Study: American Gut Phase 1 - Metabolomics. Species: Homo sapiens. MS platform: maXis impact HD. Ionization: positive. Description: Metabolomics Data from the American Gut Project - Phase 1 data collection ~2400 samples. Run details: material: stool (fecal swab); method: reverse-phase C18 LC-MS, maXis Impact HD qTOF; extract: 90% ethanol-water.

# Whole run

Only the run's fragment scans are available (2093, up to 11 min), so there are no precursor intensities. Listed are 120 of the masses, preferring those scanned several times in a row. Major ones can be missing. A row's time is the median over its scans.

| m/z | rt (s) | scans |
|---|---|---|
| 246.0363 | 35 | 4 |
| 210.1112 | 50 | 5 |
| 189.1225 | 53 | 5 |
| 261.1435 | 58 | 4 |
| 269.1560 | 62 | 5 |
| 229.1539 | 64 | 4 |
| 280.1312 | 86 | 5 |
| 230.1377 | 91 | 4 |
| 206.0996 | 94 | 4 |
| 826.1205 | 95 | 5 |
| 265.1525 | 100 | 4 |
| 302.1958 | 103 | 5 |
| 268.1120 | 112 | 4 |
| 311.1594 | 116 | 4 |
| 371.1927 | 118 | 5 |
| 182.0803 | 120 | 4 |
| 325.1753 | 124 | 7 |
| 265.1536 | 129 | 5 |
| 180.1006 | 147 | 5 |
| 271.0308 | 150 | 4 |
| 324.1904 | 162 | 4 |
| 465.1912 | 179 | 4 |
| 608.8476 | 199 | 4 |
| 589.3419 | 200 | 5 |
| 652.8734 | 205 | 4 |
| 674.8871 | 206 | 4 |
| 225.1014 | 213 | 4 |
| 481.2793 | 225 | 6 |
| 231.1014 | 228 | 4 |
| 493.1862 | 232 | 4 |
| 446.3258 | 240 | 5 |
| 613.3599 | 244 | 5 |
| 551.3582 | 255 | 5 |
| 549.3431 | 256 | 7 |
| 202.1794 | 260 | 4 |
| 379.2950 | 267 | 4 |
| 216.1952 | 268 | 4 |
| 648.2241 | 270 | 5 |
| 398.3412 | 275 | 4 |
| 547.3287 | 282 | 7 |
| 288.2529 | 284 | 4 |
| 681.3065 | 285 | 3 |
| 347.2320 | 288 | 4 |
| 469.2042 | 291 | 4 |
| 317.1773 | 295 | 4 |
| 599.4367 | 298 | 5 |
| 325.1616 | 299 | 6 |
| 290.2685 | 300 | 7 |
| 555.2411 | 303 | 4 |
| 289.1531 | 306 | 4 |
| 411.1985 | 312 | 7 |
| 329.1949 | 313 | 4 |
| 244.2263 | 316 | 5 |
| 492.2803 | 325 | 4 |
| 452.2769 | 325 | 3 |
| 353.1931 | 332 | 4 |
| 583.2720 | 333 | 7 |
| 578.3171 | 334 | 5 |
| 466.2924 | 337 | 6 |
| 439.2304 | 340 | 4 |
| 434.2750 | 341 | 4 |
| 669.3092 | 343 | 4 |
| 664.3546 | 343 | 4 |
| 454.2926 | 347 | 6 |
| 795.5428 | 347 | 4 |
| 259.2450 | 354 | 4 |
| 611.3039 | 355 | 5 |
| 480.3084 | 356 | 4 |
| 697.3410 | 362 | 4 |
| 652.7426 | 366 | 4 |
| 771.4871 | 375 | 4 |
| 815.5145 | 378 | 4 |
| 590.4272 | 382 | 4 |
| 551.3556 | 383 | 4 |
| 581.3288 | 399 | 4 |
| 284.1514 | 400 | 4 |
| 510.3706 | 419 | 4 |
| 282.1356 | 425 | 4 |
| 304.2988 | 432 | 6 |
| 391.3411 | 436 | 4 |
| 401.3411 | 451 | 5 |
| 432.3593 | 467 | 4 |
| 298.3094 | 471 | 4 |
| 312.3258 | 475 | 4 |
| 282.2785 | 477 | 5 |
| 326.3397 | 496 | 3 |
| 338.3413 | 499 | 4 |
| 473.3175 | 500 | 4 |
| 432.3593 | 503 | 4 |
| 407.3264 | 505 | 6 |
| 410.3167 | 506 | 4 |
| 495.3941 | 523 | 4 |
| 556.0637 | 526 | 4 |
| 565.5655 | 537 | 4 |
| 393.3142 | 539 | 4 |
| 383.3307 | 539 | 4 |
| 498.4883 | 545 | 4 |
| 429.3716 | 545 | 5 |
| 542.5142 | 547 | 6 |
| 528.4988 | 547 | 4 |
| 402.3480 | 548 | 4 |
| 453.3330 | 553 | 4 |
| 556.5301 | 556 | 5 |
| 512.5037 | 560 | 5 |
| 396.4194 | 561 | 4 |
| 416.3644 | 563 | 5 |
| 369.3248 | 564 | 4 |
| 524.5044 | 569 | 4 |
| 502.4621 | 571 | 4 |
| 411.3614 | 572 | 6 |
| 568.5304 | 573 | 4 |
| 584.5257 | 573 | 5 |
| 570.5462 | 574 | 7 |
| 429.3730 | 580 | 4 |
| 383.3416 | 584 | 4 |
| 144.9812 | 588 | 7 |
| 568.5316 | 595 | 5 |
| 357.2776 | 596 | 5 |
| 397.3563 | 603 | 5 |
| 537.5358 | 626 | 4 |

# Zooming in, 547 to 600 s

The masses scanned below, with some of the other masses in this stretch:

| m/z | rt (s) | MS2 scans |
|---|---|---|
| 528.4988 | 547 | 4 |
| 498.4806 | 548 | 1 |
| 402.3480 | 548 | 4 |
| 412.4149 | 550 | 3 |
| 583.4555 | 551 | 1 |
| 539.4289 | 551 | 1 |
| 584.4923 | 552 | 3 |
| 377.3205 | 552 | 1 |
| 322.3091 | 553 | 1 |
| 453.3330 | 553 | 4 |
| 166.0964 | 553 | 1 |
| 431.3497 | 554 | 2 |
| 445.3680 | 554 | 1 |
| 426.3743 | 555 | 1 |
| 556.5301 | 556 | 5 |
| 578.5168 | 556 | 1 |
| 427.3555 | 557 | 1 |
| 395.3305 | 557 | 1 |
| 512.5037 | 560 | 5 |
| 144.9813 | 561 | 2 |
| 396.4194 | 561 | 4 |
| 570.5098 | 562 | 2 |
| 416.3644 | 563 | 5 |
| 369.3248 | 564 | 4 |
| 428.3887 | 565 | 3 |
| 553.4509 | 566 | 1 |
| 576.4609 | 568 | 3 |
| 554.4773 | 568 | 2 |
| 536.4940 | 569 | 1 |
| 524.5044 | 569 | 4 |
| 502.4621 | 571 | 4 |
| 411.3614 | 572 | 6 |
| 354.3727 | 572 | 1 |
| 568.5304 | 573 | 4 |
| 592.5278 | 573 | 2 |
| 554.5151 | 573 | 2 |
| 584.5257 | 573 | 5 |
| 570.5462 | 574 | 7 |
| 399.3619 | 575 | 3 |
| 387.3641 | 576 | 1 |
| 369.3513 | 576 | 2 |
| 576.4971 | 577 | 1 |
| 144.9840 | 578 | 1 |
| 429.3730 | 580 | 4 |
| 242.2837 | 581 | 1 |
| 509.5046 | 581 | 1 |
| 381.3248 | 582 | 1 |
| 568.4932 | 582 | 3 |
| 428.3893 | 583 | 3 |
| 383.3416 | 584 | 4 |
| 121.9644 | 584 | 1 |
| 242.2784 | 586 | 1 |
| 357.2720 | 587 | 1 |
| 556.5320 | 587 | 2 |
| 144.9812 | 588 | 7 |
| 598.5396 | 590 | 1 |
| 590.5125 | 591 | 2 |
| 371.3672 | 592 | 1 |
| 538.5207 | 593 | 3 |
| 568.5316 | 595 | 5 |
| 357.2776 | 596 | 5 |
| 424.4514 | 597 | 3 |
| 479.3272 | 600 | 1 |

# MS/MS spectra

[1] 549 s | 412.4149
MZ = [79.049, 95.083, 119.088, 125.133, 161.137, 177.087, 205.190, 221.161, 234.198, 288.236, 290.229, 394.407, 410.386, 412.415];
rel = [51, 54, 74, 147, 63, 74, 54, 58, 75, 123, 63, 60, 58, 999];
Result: Tentative composition C26H54NO2+.

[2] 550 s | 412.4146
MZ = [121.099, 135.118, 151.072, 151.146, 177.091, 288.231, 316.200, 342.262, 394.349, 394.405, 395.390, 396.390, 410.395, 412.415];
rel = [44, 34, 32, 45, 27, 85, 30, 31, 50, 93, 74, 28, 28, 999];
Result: Tentative composition C26H54NO2+.

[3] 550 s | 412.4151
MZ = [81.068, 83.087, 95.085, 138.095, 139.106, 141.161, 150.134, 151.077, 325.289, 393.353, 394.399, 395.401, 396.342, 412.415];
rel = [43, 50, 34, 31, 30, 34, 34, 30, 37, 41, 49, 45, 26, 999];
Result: Tentative composition C26H54NO2+. A better scan would help confirm this.

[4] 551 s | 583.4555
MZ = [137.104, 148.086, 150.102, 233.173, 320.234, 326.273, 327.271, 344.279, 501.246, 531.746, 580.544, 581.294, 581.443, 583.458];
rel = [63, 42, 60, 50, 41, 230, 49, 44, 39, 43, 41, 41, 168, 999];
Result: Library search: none. Formula: undetermined.

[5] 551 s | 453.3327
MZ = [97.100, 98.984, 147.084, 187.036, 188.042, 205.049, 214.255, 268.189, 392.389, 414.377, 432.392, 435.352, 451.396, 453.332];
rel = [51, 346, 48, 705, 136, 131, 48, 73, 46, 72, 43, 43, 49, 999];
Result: Tentative composition C23H50O6P+. Confidence 0.58.
Chance of each structure for C23H49O6P [M+H]+:
2,3-dihydroxypropyl icosyl hydrogen phosphate, CCCCCCCCCCCCCCCCCCCCOP(=O)(O)OCC(O)CO: 0.10
2-ethoxyethyl nonadecoxy hydrogen phosphate, CCCCCCCCCCCCCCCCCCCOOP(=O)(O)OCCOCC: 0.04
other: 0.86
Peaks:
97.100: C7H13+
98.984: H4O4P+
187.036: C4H12O6P+
453.332: precursor

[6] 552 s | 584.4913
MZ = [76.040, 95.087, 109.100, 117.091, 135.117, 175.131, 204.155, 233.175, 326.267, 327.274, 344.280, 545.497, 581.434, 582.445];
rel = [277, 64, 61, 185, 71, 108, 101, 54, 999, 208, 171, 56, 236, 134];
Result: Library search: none. Formula: undetermined. Fragments with one fitting formula: 76.040 C2H6NO2+.

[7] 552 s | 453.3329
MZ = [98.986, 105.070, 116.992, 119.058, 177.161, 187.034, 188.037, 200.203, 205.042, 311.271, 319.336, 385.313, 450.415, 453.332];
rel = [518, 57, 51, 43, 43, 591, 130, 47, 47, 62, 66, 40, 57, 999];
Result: Ion formula C30H45O3+; adduct and structure open. A better scan would help confirm this. Some main peaks are unassigned, so the spectrum may be mixed.

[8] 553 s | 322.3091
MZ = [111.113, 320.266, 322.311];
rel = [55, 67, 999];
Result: Tentative composition C21H40NO+. This ion alone may not settle the call.

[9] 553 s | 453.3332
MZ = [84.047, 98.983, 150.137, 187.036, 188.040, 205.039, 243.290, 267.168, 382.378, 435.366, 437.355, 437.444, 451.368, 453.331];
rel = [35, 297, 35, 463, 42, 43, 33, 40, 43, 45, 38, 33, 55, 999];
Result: Ion formula C30H45O3+; adduct and structure open. A better scan would help confirm this.

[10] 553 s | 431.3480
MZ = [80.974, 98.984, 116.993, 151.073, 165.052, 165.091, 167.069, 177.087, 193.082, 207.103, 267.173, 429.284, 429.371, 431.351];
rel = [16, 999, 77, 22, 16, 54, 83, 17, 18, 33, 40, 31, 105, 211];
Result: Tentative composition C28H47O3+. A better scan would help confirm this. Some main peaks are unassigned, so the spectrum may be mixed.

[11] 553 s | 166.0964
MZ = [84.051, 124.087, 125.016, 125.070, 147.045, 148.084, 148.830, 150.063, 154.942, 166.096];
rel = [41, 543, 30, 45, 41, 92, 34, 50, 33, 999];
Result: Tentative composition C8H12N3O+. A better scan would help confirm this. Confidence 0.71.
Chance of each structure for C8H11N3O [M+H]+:
CC(=O)Nc1cnc(C)nc1C (in silico): 0.05
N-(2,5-dimethylpyrimidin-4-yl)acetamide, CC(=O)Nc1nc(C)ncc1C (in silico): 0.04
N-(4,6-dimethylpyrimidin-2-yl)acetamide, CC(=O)Nc1nc(C)cc(C)n1: 0.04
1-(4,6-dimethyl-1,3,5-triazin-2-yl)propan-2-one, CC(=O)Cc1nc(C)nc(C)n1: 0.04
other: 0.83
Peaks:
124.087: C6H10N3+ loss of C2H2O
125.070: C6H9N2O+ loss of C2H3N
166.096: precursor

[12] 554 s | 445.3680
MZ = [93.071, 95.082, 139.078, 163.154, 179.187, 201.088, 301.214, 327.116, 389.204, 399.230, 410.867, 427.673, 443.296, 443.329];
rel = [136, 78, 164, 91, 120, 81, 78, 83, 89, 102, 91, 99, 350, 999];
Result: Tentative composition C29H49O3+. A better scan would help confirm this. Some main peaks are unassigned, so the spectrum may be mixed.

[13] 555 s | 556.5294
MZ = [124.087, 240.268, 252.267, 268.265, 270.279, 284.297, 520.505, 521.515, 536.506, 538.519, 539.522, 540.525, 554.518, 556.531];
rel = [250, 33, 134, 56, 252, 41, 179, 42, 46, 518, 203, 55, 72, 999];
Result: Likely formula C34H69NO4 ([M+H]+, ion C34H70NO4+). Confidence 0.91. Likely class: Sphingolipids.
Peaks:
240.268: C16H34N+
252.267: C17H34N+
270.279: C17H36NO+
520.505: C34H66NO2+ loss of 2 H2O
538.519: C34H68NO3+ loss of H2O
556.531: precursor

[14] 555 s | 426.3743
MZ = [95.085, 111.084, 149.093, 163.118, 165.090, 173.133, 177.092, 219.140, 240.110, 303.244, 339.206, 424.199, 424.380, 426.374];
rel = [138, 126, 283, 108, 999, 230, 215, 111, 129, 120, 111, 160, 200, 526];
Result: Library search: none. Formula: undetermined. Fragments with one fitting formula: 95.085 C7H11+.

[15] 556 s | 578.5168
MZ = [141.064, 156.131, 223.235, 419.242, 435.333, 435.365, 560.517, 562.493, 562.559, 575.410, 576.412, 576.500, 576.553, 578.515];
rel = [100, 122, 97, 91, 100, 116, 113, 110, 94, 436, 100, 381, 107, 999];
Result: Tentative composition C36H68NO4+. A better scan would help confirm this.

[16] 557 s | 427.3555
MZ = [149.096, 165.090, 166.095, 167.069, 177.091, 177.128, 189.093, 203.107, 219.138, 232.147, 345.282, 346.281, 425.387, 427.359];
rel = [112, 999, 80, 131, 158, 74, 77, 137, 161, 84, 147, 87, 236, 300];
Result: Likely formula C29H46O2 ([M+H]+, ion C29H47O2+). Confidence 0.82.
Chance of each structure for C29H46O2 [M+H]+:
CC(C)=CCCC(C)=CCCC(C)CCCC1(C)CCc2c(C)c(O)c(C)c(C)c2O1: 0.18
CC(C)=CCCC(C)CCCC(C)=CCCC1(C)CCc2c(C)c(O)c(C)c(C)c2O1 (in silico): 0.03
other: 0.79
Peaks:
149.096: C10H13O+
165.090: C10H13O2+
177.091: C11H13O2+
177.128: C12H17O+
203.107: C13H15O2+
219.138: C14H19O2+
427.359: precursor

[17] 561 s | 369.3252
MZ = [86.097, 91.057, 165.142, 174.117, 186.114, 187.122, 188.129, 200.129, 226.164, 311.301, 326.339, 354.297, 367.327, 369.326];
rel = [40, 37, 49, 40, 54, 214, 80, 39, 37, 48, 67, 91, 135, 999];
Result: Tentative composition C25H41N2+.

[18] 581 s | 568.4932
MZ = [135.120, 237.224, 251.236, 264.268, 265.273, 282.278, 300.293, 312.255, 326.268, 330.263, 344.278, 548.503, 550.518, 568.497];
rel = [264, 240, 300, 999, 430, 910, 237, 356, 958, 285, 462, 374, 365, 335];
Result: Tentative composition C34H66NO5+. Confidence 0.81.
Chance of each structure for C34H65NO5 [M+H]+:
CC(C)CCCCCCCCCCCC(=O)OC(CCCCCCCCCCCC(C)C)CC(=O)NCC(=O)O: 0.14
CCCCCCCCCCCCCCC(CC(=O)NCC(=O)O)OC(=O)CCCCCCCCCCCC(C)C: 0.04
2-(8-hexadecanoyloxyhexadecanoylamino)acetic acid, CCCCCCCCCCCCCCCC(=O)OC(CCCCCCCC)CCCCCCC(=O)NCC(=O)O: 0.03
other: 0.79
Peaks:
251.236: C17H31O+
264.268: C18H34N+
282.278: C18H36NO+
326.268: C19H36NO3+
330.263: C18H36NO4+
344.278: C19H38NO4+
568.497: precursor

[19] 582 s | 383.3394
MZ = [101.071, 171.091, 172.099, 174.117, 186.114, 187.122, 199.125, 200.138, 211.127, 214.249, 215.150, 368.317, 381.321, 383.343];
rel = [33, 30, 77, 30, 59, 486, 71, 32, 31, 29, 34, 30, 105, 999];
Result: Tentative composition C26H43N2+. A better scan would help confirm this. Confidence 0.80.
Peaks:
171.091: C11H11N2+
187.122: C12H15N2+
383.343: precursor

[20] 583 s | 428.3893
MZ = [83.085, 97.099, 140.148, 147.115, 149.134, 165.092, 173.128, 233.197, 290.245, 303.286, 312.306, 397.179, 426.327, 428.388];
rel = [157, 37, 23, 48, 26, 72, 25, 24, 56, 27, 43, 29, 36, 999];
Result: Tentative composition C29H50NO+. This ion alone may not settle the call.

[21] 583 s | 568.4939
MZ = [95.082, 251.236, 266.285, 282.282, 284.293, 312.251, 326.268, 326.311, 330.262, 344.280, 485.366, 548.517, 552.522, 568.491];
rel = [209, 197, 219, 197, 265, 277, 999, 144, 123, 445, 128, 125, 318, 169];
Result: Tentative composition C34H66NO5+. Confidence 0.60.
Chance of each structure for C34H65NO5 [M+H]+:
CC(C)CCCCCCCCCCCC(=O)OC(CCCCCCCCCCCC(C)C)CC(=O)NCC(=O)O: 0.14
2-(8-hexadecanoyloxyhexadecanoylamino)acetic acid, CCCCCCCCCCCCCCCC(=O)OC(CCCCCCCC)CCCCCCC(=O)NCC(=O)O: 0.04
CCCCCCCCCCCCCCC(CC(=O)NCC(=O)O)OC(=O)CCCCCCCCCCCC(C)C: 0.03
other: 0.79
Peaks:
251.236: C17H31O+
284.293: C18H38NO+
312.251: C18H34NO3+
326.268: C19H36NO3+
330.262: C18H36NO4+
344.280: C19H38NO4+
568.491: precursor

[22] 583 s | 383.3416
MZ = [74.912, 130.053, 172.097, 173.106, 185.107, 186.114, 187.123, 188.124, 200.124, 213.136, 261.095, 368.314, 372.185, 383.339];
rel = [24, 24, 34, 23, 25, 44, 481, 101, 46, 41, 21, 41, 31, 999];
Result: Tentative composition C26H43N2+. A better scan would help confirm this. Confidence 0.78.
Peaks:
173.106: C11H13N2+
185.107: C12H13N2+
187.123: C12H15N2+
213.136: C14H17N2+
383.339: precursor

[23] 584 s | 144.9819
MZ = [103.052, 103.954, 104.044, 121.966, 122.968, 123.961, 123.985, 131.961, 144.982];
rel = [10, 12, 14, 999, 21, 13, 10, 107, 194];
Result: Likely inorganic or metal-containing ion. Confidence 0.80.

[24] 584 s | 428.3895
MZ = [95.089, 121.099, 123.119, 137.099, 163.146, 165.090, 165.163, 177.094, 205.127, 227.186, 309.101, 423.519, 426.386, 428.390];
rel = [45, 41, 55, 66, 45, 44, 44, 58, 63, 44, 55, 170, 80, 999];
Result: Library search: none. Formula: undetermined. Fragments with one fitting formula: 165.163 C12H21+.

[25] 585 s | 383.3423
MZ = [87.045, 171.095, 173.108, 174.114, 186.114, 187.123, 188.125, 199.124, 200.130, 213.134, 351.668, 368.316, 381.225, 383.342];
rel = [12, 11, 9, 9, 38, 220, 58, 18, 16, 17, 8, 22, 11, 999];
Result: Tentative composition C26H43N2+. A better scan would help confirm this. Confidence 0.78.
Peaks:
187.123: C12H15N2+
383.342: precursor

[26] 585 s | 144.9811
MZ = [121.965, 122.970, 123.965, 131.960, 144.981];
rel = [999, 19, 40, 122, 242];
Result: Likely inorganic or metal-containing ion. Confidence 0.80.

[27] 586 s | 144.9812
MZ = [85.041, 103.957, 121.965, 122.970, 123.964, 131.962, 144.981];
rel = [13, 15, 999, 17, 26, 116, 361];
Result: Likely inorganic or metal-containing ion. Confidence 0.80.

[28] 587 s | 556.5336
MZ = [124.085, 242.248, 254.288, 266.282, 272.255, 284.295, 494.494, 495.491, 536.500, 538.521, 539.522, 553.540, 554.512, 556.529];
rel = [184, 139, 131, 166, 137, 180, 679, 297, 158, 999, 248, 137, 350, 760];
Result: A weak lead: Cer 34:0;O3, C34H69NO4, [M+H]+. A better scan would help confirm this. Confidence 0.53.
Peaks:
242.248: C15H32NO+
266.282: C18H36N+
272.255: C16H34NO2+
284.295: C18H38NO+
494.494: C32H64NO2+ loss of C2H6O2
538.521: C34H68NO3+ loss of H2O
556.529: precursor

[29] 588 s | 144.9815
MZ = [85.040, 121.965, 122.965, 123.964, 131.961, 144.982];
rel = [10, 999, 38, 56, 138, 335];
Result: Likely inorganic or metal-containing ion. Confidence 0.80.

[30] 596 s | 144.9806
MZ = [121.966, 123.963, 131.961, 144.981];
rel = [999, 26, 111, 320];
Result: Likely inorganic or metal-containing ion. Confidence 0.80.

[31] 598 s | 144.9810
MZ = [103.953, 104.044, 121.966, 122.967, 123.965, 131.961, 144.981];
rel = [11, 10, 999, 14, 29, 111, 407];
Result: Likely inorganic or metal-containing ion. Confidence 0.80.

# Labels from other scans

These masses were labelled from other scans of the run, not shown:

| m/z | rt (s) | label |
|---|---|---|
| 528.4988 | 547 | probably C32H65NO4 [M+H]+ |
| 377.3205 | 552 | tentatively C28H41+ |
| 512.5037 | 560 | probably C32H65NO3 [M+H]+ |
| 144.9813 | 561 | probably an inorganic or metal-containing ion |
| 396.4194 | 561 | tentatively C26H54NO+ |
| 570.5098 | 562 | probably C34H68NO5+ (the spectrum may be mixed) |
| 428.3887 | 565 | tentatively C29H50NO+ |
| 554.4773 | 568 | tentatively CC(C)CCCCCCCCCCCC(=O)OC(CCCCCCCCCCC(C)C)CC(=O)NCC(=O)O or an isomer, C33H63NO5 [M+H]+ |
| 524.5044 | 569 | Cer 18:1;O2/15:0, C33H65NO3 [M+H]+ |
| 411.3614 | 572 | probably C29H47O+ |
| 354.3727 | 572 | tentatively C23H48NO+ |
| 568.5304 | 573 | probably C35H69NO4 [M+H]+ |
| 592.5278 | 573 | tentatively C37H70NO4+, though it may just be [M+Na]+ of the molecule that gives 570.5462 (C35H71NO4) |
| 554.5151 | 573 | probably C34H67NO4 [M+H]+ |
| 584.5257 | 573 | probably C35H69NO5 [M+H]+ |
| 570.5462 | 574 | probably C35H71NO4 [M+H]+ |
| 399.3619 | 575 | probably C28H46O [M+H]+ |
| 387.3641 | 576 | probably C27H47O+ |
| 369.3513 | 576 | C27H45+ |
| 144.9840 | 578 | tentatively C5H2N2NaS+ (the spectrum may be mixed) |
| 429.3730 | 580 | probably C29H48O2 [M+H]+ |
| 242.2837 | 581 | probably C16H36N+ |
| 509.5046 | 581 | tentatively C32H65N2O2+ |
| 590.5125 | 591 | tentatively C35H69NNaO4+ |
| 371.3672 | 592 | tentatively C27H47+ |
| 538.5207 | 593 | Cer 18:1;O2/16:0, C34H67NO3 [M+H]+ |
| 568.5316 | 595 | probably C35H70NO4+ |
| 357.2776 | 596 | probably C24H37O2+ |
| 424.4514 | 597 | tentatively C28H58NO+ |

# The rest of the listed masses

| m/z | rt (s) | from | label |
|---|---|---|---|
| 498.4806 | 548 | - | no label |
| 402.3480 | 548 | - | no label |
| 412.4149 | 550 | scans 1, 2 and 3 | tentatively C26H54NO2+ |
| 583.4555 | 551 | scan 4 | no label |
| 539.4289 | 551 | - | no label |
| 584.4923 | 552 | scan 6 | no label |
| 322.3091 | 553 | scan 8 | tentatively C21H40NO+ |
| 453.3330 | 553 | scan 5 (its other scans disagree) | tentatively C23H50O6P+ |
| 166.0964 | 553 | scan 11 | tentatively C8H12N3O+ |
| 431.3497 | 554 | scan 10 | tentatively C28H47O3+ (the spectrum may be mixed) |
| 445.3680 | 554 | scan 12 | tentatively C29H49O3+ (the spectrum may be mixed) |
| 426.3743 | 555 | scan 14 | no label |
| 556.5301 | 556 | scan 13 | probably C34H69NO4 [M+H]+ |
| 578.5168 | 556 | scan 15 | tentatively C36H68NO4+ |
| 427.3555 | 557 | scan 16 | probably C29H46O2 [M+H]+ |
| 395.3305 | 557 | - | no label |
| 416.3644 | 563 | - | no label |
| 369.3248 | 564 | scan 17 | tentatively C25H41N2+ |
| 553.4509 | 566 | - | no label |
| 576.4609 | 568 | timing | probably [M+Na]+ of the molecule that gives 554.4773 (C33H63NO5) |
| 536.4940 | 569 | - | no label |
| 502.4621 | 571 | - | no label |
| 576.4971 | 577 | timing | probably [M+Na]+ of the molecule that gives 554.5151 (C34H67NO4) |
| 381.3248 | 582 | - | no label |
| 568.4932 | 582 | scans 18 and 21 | tentatively C34H66NO5+ |
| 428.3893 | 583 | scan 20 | tentatively C29H50NO+ |
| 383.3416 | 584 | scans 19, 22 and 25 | tentatively C26H43N2+ |
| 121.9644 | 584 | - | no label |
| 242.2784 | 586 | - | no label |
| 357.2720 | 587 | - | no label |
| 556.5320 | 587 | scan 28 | tentatively Cer 34:0;O3, C34H69NO4 [M+H]+ |
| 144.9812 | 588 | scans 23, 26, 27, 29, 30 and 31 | probably an inorganic or metal-containing ion |
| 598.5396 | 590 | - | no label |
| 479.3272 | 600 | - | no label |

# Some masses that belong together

- At 568 s, 2 masses probably come from one molecule, tentatively CC(C)CCCCCCCCCCCC(=O)OC(CCCCCCCCCCC(C)C)CC(=O)NCC(=O)O or an isomer (C33H63NO5): 554.4773 [M+H]+ and 576.4609 [M+Na]+.
- At 573 s, 2 masses probably come from one molecule, C34H67NO4: 554.5151 [M+H]+ and 576.4971 [M+Na]+.